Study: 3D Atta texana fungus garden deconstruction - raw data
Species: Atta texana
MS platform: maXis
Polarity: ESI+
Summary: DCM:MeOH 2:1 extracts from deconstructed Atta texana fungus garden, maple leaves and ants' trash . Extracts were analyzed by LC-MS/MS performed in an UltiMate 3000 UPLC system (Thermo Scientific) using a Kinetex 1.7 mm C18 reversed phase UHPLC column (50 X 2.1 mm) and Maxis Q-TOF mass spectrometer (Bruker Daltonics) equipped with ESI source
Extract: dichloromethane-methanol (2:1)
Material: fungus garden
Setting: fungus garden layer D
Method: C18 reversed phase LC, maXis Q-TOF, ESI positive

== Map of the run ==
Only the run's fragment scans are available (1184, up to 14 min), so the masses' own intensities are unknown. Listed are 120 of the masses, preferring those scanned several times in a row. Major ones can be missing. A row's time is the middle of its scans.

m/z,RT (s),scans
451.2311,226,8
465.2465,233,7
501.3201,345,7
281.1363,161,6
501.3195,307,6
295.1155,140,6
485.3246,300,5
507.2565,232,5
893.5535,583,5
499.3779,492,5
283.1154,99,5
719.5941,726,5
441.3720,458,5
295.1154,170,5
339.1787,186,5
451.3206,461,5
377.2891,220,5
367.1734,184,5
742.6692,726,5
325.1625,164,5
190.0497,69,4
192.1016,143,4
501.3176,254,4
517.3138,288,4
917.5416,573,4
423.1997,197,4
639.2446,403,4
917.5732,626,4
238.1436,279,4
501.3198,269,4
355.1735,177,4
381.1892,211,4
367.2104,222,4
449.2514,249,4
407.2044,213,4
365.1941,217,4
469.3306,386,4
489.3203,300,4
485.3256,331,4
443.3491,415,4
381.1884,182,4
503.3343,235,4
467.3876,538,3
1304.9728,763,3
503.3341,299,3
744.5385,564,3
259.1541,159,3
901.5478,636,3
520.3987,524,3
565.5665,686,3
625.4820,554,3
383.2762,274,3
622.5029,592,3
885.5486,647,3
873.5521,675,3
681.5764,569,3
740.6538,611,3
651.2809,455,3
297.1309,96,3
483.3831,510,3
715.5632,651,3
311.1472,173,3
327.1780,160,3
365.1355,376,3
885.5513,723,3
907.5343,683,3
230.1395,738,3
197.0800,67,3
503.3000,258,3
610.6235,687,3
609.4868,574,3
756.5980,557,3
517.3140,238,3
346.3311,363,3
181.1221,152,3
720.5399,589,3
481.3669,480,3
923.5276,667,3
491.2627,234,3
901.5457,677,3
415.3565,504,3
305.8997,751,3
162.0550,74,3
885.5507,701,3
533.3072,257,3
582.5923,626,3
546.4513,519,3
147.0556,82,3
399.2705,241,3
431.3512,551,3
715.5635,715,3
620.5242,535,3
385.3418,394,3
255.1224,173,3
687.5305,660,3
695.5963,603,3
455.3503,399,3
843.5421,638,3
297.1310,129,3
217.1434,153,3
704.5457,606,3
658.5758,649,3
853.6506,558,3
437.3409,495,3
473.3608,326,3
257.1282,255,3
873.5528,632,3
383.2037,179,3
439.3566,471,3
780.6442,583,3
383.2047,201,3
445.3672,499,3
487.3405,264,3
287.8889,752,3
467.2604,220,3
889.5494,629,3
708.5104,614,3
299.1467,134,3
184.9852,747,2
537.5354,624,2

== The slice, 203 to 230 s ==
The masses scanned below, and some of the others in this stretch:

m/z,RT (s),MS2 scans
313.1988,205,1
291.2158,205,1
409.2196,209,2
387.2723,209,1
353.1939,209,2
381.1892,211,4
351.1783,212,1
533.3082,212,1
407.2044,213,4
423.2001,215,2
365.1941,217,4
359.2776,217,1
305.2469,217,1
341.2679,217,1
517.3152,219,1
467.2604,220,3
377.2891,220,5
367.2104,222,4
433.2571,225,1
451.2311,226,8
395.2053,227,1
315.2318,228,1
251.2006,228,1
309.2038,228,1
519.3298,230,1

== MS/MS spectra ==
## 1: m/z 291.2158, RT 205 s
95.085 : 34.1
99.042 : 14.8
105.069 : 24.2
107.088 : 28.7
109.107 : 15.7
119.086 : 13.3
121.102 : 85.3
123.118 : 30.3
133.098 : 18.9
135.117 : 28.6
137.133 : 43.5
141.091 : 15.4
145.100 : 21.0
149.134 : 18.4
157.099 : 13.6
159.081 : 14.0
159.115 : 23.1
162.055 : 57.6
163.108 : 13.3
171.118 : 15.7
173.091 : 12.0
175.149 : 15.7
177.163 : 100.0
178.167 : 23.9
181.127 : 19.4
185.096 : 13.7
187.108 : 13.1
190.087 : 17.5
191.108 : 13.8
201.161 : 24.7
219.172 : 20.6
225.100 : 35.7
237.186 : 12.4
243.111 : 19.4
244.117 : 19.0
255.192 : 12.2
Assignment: Best ion formula, uncertain: C15H31O5+. Some main peaks are unassigned, so the spectrum may be mixed.

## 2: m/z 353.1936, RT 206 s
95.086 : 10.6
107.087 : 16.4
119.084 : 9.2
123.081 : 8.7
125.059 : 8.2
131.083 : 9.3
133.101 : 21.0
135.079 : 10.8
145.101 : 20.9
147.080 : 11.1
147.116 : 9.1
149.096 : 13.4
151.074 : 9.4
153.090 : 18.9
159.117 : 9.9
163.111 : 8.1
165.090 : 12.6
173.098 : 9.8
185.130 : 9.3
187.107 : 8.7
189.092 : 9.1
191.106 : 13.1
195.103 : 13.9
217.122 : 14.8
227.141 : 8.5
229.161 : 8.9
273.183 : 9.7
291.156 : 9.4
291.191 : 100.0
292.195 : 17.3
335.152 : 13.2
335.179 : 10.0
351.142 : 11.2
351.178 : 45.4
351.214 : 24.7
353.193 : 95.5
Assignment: Best ion formula, uncertain: C17H30NaO6+. A better scan would help confirm this.
Peaks: 95.086: C7H11+; 123.081: C8H11O+; 125.059: C7H9O2+; 135.079: C7H12NaO+; 145.101: C11H13+; 147.080: C10H11O+; 147.116: C11H15+; 149.096: C10H13O+; 153.090: C9H13O2+; 159.117: C12H15+; 163.111: C11H15O+; 189.092: C12H13O2+; 191.106: C12H15O2+; 217.122: C14H17O2+; 273.183: C16H26NaO2+ (CH4O4 lost); 291.156: C15H24NaO4+ (C2H6O2 lost); 291.191: C16H28NaO3+ (CH2O3 lost); 353.193: C17H30NaO6+ precursor

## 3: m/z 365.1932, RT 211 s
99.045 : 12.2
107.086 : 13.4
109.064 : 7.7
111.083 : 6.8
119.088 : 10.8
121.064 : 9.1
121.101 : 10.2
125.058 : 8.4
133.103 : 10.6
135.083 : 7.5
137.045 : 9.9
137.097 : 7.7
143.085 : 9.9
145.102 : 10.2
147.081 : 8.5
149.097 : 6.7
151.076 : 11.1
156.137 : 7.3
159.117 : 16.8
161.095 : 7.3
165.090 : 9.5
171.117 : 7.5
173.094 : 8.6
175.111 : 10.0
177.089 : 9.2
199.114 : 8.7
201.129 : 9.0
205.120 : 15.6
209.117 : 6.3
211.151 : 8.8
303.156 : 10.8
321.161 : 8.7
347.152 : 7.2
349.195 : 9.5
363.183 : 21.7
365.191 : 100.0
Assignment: Best ion formula, uncertain: C18H30NaO6+.
Peaks: 99.045: C5H7O2+; 107.086: C8H11+; 109.064: C7H9O+; 125.058: C5H10NaO2+; 143.085: C11H11+; 145.102: C11H13+; 147.081: C10H11O+; 149.097: C10H13O+; 151.076: C9H11O2+; 159.117: C12H15+; 161.095: C11H13O+; 165.090: C10H13O2+; 171.117: C13H15+; 173.094: C10H14NaO+; 175.111: C12H15O+; 177.089: C9H14NaO2+; 205.120: C11H18NaO2+; 209.117: C12H17O3+; 303.156: C16H24NaO4+ (C2H6O2 lost); 365.191: C18H30NaO6+ precursor

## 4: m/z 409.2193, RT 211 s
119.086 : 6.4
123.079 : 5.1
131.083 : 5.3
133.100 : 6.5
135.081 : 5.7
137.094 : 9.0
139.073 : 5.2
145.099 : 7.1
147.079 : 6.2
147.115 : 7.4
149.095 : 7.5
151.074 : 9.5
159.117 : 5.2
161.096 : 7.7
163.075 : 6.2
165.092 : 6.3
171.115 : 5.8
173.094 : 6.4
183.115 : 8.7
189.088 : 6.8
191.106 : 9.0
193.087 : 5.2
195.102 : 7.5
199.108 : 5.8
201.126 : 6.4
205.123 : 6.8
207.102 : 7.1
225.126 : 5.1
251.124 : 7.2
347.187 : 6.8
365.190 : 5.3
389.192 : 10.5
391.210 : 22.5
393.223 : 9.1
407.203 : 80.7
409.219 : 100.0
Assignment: Best ion formula, uncertain: C20H34NaO7+.

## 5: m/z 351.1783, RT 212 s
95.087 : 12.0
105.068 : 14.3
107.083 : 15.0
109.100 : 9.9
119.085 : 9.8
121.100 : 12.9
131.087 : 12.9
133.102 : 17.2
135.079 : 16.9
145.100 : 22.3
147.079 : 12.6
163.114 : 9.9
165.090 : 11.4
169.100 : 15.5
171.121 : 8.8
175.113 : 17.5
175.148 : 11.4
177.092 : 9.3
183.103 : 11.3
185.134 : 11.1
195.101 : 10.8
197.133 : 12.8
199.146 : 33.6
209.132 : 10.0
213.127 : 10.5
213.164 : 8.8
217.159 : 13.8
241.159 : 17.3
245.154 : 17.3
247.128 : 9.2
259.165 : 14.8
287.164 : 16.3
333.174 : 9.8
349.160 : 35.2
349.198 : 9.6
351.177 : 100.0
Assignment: Best ion formula, uncertain: C17H28NaO6+. A better scan would help confirm this.
Peaks: 119.085: C9H11+; 145.100: C11H13+; 147.079: C8H12NaO+; 165.090: C10H13O2+; 175.113: C12H15O+; 175.148: C13H19+; 195.101: C11H15O3+; 197.133: C15H17+; 209.132: C16H17+; 213.127: C15H17O+; 213.164: C16H21+; 217.159: C15H21O+; 245.154: C16H21O2+; 351.177: C17H28NaO6+ precursor

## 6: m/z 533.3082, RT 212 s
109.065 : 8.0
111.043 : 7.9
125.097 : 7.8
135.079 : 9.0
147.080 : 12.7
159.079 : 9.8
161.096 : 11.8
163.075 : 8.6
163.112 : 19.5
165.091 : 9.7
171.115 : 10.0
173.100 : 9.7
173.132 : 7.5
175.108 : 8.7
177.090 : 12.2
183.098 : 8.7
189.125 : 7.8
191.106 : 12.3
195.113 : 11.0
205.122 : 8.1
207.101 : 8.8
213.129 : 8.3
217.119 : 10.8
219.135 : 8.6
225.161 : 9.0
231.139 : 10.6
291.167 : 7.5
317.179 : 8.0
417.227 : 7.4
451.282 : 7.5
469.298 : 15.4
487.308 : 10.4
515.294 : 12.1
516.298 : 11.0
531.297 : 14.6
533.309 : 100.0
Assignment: Best ion formula, uncertain: C30H45O8+. A better scan would help confirm this.

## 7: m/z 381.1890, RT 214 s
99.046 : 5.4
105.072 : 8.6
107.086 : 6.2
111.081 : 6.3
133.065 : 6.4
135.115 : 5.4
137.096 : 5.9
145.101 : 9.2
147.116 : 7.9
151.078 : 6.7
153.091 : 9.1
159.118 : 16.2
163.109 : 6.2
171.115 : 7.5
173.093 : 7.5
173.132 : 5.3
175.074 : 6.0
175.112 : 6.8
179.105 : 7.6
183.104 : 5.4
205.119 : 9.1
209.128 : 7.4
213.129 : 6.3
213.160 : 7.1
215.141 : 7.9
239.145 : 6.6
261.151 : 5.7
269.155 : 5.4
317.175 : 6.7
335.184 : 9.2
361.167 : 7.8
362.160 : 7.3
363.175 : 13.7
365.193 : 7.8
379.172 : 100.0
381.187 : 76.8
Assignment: Low-mass fragments fit 173.132 C13H17+, 145.101 C11H13+, 137.096 C9H13O+, 111.081 C7H11O+.

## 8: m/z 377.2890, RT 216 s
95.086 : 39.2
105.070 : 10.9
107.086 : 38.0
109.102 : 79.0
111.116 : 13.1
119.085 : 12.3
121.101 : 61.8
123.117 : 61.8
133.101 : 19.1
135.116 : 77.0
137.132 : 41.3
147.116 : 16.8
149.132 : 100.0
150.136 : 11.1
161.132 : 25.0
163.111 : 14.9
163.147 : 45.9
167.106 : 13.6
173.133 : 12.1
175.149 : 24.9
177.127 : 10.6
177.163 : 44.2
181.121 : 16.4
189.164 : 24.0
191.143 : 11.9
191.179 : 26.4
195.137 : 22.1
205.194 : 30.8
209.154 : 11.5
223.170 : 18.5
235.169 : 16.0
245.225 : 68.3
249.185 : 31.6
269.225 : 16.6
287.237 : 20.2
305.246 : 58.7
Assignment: Best ion formula, uncertain: C20H41O6+. Another ion of the same compound would help confirm this.
Peaks: 95.086: C7H11+; 105.070: C8H9+; 107.086: C8H11+; 109.102: C8H13+; 111.116: C8H15+; 119.085: C9H11+; 123.117: C9H15+; 135.116: C10H15+; 137.132: C10H17+; 147.116: C11H15+; 149.132: C11H17+; 161.132: C12H17+; 163.111: C11H15O+; 163.147: C12H19+; 167.106: C10H15O2+; 173.133: C13H17+; 175.149: C13H19+; 177.127: C12H17O+; 177.163: C13H21+; 189.164: C14H21+; 191.143: C13H19O+; 191.179: C14H23+; 205.194: C15H25+; 245.225: C18H29+; 287.237: C20H31O+; 305.246: C20H33O2+

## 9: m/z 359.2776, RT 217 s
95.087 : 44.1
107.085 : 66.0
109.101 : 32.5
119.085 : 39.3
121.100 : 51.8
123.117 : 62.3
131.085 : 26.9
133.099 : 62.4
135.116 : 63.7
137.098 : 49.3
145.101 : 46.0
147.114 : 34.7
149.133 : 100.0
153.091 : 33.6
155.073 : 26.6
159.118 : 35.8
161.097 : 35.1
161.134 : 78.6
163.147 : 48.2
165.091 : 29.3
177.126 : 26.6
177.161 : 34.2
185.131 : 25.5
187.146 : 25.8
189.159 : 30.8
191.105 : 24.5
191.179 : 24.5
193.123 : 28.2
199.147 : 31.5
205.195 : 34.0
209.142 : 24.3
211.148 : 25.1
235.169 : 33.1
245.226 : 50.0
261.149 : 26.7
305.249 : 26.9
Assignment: The ion is C20H39O5+. A better scan would help confirm this.

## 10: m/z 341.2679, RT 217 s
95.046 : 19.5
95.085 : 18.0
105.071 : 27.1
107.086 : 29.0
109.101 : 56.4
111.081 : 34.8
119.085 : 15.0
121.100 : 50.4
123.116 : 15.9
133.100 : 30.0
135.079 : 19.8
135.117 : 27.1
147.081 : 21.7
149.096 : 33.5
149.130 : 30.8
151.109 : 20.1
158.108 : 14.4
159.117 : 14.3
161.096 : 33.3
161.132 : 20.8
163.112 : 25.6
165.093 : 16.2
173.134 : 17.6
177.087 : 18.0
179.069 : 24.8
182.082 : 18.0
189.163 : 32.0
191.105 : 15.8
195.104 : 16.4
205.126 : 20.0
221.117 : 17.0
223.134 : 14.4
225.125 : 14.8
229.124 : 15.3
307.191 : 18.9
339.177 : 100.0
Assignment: Best ion formula, uncertain: C20H37O4+.

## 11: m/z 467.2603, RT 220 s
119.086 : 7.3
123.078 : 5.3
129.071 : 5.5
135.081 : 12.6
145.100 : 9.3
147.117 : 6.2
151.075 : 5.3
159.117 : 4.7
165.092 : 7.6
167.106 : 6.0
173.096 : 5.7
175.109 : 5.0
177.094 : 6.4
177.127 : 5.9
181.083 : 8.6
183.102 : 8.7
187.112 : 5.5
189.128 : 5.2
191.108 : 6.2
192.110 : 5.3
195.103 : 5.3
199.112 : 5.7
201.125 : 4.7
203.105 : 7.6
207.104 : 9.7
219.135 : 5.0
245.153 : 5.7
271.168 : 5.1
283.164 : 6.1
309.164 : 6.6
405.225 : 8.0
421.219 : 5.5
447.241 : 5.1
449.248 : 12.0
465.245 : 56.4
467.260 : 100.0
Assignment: Best ion formula, uncertain: C23H40NaO8+. A better scan would help confirm this.

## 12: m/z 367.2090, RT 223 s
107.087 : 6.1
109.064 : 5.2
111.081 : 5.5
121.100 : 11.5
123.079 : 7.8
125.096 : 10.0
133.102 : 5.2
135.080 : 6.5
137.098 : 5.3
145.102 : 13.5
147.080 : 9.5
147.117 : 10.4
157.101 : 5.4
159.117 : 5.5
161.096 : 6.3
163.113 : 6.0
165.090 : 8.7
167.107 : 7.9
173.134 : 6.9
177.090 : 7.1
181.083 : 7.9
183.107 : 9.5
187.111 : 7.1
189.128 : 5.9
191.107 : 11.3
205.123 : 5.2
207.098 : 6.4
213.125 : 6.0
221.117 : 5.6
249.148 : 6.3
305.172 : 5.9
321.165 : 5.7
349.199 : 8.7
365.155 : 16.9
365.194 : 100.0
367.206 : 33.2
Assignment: Best ion formula, uncertain: C20H31O6+. A better scan would help confirm this.

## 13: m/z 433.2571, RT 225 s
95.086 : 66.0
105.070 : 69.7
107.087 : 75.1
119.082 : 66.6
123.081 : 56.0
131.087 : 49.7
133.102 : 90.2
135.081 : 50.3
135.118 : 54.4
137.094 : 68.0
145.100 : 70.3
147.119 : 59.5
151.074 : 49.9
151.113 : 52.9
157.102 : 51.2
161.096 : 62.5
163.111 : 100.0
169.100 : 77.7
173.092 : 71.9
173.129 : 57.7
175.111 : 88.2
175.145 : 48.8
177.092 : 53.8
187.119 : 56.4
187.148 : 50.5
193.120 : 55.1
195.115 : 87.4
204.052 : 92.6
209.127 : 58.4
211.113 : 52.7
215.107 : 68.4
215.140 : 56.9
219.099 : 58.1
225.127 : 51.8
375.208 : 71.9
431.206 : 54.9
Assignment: The ion is C25H37O6+.

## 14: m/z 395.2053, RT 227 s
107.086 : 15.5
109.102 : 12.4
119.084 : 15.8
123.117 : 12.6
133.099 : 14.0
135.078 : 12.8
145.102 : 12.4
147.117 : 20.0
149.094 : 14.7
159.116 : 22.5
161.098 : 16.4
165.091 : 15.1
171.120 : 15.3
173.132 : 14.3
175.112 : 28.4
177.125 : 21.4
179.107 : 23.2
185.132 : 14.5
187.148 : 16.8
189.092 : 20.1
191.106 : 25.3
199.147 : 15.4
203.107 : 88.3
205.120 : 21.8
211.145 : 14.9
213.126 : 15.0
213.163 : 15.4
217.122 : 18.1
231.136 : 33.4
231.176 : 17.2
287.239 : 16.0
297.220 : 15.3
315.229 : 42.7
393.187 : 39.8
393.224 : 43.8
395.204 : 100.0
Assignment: Best ion formula, uncertain: C21H31O7+. A better scan would help confirm this.

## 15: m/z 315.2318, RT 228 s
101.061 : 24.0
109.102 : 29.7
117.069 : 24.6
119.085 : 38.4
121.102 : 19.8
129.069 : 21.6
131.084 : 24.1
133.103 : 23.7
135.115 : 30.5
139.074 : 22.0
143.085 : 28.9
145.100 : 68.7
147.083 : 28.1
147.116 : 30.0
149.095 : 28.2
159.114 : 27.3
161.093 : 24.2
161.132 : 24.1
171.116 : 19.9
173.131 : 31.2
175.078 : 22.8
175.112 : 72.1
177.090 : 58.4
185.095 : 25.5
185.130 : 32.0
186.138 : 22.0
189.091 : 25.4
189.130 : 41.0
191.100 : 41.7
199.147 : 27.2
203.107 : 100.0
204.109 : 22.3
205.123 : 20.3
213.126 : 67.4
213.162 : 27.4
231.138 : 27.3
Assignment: The ion is C21H31O2+.

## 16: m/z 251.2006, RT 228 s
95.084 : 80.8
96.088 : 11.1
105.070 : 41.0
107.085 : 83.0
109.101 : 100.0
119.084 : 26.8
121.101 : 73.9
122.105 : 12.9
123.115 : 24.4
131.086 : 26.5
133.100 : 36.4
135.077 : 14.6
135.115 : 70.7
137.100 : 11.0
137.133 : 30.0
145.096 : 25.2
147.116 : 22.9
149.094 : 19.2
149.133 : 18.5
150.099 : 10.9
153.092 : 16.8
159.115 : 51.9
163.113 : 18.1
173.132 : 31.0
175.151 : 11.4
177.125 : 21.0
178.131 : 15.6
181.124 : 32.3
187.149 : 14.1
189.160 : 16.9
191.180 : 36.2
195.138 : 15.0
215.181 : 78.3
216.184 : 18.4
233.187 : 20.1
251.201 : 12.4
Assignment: The ion is C16H27O2+. A better scan would help confirm this.

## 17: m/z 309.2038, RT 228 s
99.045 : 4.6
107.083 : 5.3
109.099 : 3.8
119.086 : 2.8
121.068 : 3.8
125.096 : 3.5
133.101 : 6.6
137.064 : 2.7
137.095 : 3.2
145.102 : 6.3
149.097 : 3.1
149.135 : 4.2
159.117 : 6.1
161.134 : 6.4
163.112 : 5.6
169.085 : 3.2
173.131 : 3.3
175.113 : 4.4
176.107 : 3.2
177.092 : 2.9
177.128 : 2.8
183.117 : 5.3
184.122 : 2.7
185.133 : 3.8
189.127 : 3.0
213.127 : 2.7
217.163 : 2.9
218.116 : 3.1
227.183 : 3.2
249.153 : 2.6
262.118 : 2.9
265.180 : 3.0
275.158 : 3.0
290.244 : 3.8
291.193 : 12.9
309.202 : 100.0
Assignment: Neutral losses: H2O to 291.193. Low-mass fragments fit 125.096 C8H13O+.

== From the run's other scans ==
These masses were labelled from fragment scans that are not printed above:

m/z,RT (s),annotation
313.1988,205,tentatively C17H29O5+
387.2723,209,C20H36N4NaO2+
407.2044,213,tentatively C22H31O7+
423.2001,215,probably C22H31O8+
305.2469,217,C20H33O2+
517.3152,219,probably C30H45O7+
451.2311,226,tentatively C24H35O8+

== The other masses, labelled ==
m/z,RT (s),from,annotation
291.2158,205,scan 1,tentatively C15H31O5+ (the spectrum may be mixed)
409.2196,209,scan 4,tentatively C20H34NaO7+
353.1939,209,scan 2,tentatively C17H30NaO6+
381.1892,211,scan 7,unlabelled
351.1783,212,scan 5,tentatively C17H28NaO6+
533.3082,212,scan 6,tentatively C30H45O8+
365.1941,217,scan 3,tentatively C18H30NaO6+
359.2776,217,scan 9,probably C20H39O5+
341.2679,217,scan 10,tentatively C20H37O4+
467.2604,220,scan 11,tentatively C23H40NaO8+
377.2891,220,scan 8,tentatively C20H41O6+
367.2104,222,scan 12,tentatively C20H31O6+
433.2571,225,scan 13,probably C25H37O6+
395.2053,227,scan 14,tentatively C21H31O7+
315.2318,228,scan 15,probably C21H31O2+
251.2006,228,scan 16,probably C16H27O2+
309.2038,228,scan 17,unlabelled
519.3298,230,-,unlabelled